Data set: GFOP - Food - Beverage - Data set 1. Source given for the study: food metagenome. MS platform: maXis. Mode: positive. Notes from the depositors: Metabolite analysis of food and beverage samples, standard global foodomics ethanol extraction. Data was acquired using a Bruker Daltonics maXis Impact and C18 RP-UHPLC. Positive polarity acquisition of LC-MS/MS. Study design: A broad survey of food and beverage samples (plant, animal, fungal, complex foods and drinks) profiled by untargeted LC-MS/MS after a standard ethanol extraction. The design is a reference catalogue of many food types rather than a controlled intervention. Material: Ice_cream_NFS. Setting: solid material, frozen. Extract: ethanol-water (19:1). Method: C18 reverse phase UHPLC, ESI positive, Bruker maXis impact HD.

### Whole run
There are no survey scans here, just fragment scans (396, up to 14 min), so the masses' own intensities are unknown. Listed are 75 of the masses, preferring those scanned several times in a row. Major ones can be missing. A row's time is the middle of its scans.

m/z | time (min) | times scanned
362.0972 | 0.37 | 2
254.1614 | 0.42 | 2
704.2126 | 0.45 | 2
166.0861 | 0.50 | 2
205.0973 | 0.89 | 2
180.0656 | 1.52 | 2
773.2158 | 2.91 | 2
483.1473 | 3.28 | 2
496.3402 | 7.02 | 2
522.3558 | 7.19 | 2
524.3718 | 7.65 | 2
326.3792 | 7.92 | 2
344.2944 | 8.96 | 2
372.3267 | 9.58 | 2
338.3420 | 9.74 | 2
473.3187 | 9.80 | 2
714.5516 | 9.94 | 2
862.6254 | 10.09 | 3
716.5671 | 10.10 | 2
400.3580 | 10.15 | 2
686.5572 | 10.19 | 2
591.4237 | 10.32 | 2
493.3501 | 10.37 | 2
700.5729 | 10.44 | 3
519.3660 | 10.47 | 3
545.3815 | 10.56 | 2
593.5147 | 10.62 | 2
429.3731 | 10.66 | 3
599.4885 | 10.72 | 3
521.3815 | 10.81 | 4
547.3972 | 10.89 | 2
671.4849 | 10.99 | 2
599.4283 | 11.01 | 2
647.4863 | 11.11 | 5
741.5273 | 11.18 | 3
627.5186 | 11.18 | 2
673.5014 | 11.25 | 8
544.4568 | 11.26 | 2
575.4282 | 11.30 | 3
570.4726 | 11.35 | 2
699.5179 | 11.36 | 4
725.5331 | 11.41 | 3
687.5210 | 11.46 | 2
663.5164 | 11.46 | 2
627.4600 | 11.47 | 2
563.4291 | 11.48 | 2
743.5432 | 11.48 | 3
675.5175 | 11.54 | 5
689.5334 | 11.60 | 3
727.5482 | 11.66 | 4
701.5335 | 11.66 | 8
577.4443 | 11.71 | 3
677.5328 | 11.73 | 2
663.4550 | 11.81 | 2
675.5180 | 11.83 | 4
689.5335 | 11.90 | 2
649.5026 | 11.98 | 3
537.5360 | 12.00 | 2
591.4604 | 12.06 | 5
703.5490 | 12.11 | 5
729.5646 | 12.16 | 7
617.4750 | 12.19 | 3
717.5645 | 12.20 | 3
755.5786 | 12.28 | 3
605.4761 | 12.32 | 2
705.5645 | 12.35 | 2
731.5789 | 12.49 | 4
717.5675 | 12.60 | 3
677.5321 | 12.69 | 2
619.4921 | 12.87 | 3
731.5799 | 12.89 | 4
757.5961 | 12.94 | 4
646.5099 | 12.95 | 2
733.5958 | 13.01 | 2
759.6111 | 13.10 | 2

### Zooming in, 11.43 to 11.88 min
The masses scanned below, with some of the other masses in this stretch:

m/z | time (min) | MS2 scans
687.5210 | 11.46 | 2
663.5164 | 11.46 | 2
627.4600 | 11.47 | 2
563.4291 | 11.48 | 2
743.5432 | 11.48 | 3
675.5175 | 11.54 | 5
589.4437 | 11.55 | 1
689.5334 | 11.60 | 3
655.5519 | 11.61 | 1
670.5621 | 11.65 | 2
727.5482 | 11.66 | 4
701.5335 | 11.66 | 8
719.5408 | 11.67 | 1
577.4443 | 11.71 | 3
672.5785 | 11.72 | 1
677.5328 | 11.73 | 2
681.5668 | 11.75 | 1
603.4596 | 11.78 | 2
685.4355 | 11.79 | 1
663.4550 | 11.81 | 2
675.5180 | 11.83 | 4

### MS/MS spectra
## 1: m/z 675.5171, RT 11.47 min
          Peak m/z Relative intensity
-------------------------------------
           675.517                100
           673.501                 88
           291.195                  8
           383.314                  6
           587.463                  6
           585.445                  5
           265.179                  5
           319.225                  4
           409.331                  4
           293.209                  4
Ion formula probably C39H72NaO7+. This scan alone may not settle the call.

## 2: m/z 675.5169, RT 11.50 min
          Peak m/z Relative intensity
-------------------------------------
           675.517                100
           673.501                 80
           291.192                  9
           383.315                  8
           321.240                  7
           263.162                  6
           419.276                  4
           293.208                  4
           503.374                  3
Ion formula probably C39H72NaO7+. This scan alone may not settle the call.

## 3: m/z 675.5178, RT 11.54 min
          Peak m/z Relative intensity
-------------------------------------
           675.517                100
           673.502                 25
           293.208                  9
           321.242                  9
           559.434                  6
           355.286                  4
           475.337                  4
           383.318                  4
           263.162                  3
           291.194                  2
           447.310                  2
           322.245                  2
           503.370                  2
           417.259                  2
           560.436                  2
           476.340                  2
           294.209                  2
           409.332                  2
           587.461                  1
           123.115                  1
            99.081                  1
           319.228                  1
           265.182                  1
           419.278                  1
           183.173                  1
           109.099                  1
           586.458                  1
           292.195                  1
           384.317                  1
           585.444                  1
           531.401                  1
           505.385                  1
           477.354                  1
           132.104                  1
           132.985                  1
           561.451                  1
Ion formula probably C39H72NaO7+. This scan alone may not settle the call.

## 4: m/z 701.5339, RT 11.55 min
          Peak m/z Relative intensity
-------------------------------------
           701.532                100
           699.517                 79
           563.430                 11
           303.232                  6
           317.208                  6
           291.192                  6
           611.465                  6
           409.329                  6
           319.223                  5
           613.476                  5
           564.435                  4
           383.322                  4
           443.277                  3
Ion formula probably C41H74NaO7+. This scan alone may not settle the call.

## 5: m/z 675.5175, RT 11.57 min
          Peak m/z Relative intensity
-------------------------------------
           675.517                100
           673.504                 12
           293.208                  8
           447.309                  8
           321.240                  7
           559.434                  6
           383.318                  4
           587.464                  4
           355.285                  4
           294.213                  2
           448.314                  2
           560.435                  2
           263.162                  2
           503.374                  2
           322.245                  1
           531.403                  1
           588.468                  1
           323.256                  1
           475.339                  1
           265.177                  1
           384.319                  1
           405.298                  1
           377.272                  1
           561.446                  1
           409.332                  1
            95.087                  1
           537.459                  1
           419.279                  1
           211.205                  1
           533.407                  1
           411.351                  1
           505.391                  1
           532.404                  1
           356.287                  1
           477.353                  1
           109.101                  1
Composition C39H72NaO7+; not identified further. (p = 0.91). Likely class: Glycerolipids.
Fragment ions:
675.517 C39H72NaO7+ (precursor)
587.464 C35H64NaO5+
559.434 C33H60NaO5+
531.403 C31H56NaO5+
477.353 C27H50NaO5+
475.339 C27H48NaO5+
447.309 C25H44NaO5+
409.332 C25H45O4+
405.298 C23H42NaO4+
355.285 C21H39O4+
323.256 C18H36NaO3+
321.240 C18H34NaO3+
293.208 C16H30NaO3+
265.177 C14H26NaO3+
263.162 C14H24NaO3+
211.205 C14H27O+
109.101 C8H13+

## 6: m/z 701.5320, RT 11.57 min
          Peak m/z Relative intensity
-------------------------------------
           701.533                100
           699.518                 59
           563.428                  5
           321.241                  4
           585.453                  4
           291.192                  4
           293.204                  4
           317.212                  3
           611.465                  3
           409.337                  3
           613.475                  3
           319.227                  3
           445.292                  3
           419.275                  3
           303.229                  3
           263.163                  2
Ion formula probably C41H74NaO7+. This scan alone may not settle the call.

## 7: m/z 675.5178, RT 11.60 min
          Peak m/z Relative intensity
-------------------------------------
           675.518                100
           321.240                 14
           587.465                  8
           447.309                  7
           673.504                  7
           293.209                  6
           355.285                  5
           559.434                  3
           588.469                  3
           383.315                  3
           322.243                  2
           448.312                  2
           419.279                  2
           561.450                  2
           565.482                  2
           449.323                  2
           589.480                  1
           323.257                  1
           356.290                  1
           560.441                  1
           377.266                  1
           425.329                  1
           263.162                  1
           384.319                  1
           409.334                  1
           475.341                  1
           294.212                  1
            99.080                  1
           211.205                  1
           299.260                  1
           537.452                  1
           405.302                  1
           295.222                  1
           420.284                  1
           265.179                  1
Ion formula probably C39H72NaO7+.
Fragment ions:
675.518 C39H72NaO7+ (precursor)
559.434 C33H60NaO5+
537.452 C33H61O5+
475.341 C27H48NaO5+
449.323 C25H46NaO5+
447.309 C25H44NaO5+
383.315 C23H43O4+
377.266 C21H38NaO4+
355.285 C21H39O4+
321.240 C18H34NaO3+
293.209 C16H30NaO3+
265.179 C16H25O3+
263.162 C14H24NaO3+
211.205 C14H27O+
99.080 C6H11O+

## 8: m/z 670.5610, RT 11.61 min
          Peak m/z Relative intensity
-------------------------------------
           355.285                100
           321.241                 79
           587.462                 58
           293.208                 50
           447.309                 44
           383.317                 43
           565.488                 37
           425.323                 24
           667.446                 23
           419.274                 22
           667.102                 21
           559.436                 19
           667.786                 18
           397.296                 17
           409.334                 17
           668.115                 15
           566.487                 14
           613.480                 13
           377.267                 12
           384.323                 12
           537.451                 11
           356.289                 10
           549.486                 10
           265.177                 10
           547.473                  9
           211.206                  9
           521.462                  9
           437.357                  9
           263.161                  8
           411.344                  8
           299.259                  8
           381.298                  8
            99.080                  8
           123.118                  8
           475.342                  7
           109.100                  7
Ion formula probably C39H76NO7+. The call may need more than this one scan.

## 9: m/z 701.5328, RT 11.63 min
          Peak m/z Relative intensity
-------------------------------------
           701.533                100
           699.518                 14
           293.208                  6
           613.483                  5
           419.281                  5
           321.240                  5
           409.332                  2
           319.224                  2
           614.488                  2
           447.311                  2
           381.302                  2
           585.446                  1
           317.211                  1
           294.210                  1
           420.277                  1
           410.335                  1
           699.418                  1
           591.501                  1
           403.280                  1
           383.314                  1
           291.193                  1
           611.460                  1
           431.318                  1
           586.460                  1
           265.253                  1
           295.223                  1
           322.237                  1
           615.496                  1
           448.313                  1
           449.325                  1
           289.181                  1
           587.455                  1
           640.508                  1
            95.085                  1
Ion formula probably C41H74NaO7+. (p = 0.82). Likely class: Glycerolipids.
Fragment ions:
701.533 C41H74NaO7+ (precursor)
613.483 C39H65O5+
585.446 C35H62NaO5+
447.311 C27H43O5+
419.281 C25H39O5+
409.332 C25H45O4+
383.314 C21H44NaO4+
321.240 C18H34NaO3+
319.224 C18H32NaO3+
317.211 C20H29O3+
295.223 C16H32NaO3+
293.208 C16H30NaO3+
291.193 C16H28NaO3+
265.253 C18H33O+
95.085 C7H11+

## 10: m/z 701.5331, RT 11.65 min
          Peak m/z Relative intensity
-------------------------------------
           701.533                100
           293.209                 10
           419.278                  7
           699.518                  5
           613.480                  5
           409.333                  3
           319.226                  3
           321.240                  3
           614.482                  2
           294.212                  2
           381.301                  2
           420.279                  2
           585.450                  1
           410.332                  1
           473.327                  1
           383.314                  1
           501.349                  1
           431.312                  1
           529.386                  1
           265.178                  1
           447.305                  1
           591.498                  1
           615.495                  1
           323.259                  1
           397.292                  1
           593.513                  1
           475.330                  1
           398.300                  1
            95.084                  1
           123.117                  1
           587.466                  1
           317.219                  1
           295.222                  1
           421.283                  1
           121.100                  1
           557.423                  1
Ion formula probably C41H74NaO7+.
Fragment ions:
701.533 C41H74NaO7+ (precursor)
615.495 C37H68NaO5+
591.498 C37H67O5+
585.450 C35H62NaO5+
529.386 C31H54NaO5+
431.312 C25H44NaO4+
419.278 C25H39O5+
409.333 C25H45O4+
397.292 C21H42NaO5+
323.259 C20H35O3+
321.240 C18H34NaO3+
319.226 C20H31O3+
293.209 C16H30NaO3+
265.178 C14H26NaO3+
123.117 C9H15+
121.100 C9H13+

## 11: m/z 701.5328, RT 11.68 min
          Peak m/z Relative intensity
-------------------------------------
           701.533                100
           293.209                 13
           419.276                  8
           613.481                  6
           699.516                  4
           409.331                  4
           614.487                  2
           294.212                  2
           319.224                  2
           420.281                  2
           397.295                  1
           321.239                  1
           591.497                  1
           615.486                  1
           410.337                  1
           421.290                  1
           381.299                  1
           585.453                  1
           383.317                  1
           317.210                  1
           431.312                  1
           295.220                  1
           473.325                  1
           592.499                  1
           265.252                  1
Ion formula probably C41H74NaO7+.
Fragment ions:
701.533 C41H74NaO7+ (precursor)
473.325 C27H46NaO5+
431.312 C25H44NaO4+
419.276 C23H40NaO5+
409.331 C25H45O4+
397.295 C23H41O5+
383.317 C23H43O4+
381.299 C23H41O4+
321.239 C18H34NaO3+
319.224 C18H32NaO3+
317.210 C20H29O3+
293.209 C16H30NaO3+
265.252 C18H33O+

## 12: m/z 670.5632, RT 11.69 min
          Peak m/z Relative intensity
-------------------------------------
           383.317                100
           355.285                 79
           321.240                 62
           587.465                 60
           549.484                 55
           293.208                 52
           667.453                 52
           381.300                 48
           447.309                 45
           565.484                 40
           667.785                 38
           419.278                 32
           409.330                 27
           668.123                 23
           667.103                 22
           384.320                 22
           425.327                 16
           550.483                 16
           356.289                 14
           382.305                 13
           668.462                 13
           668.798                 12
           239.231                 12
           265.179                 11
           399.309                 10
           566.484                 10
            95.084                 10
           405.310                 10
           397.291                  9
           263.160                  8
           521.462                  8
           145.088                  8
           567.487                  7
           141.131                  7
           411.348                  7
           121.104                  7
Ion formula probably C39H76NO7+. This ion alone may not settle the call.

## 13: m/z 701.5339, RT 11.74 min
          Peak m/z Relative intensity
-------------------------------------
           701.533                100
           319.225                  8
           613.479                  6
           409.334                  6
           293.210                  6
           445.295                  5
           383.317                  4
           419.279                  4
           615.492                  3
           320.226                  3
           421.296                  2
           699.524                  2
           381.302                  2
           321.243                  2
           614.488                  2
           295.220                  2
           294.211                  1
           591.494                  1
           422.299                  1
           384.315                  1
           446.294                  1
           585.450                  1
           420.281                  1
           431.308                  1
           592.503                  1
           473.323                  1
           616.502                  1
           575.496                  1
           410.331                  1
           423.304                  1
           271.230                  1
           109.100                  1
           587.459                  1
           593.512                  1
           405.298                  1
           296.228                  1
Ion formula probably C41H74NaO7+.
Fragment ions:
701.533 C41H74NaO7+ (precursor)
613.479 C37H66NaO5+
591.494 C35H68NaO5+
585.450 C35H62NaO5+
473.323 C27H46NaO5+
421.296 C25H41O5+
419.279 C25H39O5+
321.243 C20H33O3+
319.225 C18H32NaO3+
293.210 C18H29O3+

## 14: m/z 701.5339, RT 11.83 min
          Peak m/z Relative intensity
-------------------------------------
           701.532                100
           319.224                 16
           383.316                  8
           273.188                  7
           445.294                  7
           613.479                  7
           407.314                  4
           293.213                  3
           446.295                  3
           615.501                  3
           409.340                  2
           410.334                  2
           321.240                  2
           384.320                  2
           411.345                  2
Ion formula probably C41H74NaO7+.
Fragment ions:
701.532 C41H74NaO7+ (precursor)
615.501 C39H67O5+
613.479 C37H66NaO5+
445.294 C25H42NaO5+
383.316 C23H43O4+
321.240 C18H34NaO3+
319.224 C18H32NaO3+

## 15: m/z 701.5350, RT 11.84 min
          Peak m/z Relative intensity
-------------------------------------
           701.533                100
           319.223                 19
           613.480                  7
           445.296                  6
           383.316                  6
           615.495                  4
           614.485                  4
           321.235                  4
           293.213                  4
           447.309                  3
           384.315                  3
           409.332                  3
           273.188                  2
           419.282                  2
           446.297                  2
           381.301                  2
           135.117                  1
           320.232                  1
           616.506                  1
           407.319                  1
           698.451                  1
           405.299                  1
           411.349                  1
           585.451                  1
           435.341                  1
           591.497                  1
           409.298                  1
Ion formula probably C41H74NaO7+.
Fragment ions:
701.533 C41H74NaO7+ (precursor)
409.332 C25H45O4+
383.316 C23H43O4+
381.301 C23H41O4+
319.223 C18H32NaO3+
135.117 C10H15+

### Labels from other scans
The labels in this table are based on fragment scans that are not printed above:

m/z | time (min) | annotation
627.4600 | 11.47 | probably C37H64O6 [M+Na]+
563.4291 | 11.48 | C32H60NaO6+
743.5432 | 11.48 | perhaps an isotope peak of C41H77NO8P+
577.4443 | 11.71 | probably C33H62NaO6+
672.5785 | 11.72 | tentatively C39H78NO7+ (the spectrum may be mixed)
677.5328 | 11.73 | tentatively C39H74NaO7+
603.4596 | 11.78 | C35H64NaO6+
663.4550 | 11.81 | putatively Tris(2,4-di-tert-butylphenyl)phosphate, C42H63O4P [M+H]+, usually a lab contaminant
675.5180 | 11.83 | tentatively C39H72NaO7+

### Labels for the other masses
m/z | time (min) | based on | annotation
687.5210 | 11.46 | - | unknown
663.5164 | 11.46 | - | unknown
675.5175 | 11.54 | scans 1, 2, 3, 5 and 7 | tentatively C39H72NaO7+
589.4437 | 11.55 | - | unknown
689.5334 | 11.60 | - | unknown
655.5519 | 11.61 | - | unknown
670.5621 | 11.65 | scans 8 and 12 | tentatively C39H76NO7+
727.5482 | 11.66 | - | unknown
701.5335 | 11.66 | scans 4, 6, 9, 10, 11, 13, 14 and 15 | tentatively C41H74NaO7+
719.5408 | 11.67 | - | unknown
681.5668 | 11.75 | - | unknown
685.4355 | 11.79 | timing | probably [M+Na]+ of the molecule that gives 663.4550 (putatively Tris(2,4-di-tert-butylphenyl)phosphate), usually a lab contaminant

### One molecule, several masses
- At 11.81 min, 2 masses probably come from one molecule, putatively Tris(2,4-di-tert-butylphenyl)phosphate (C42H63O4P), usually a lab contaminant: 663.4550 [M+H]+ and 685.4355 [M+Na]+.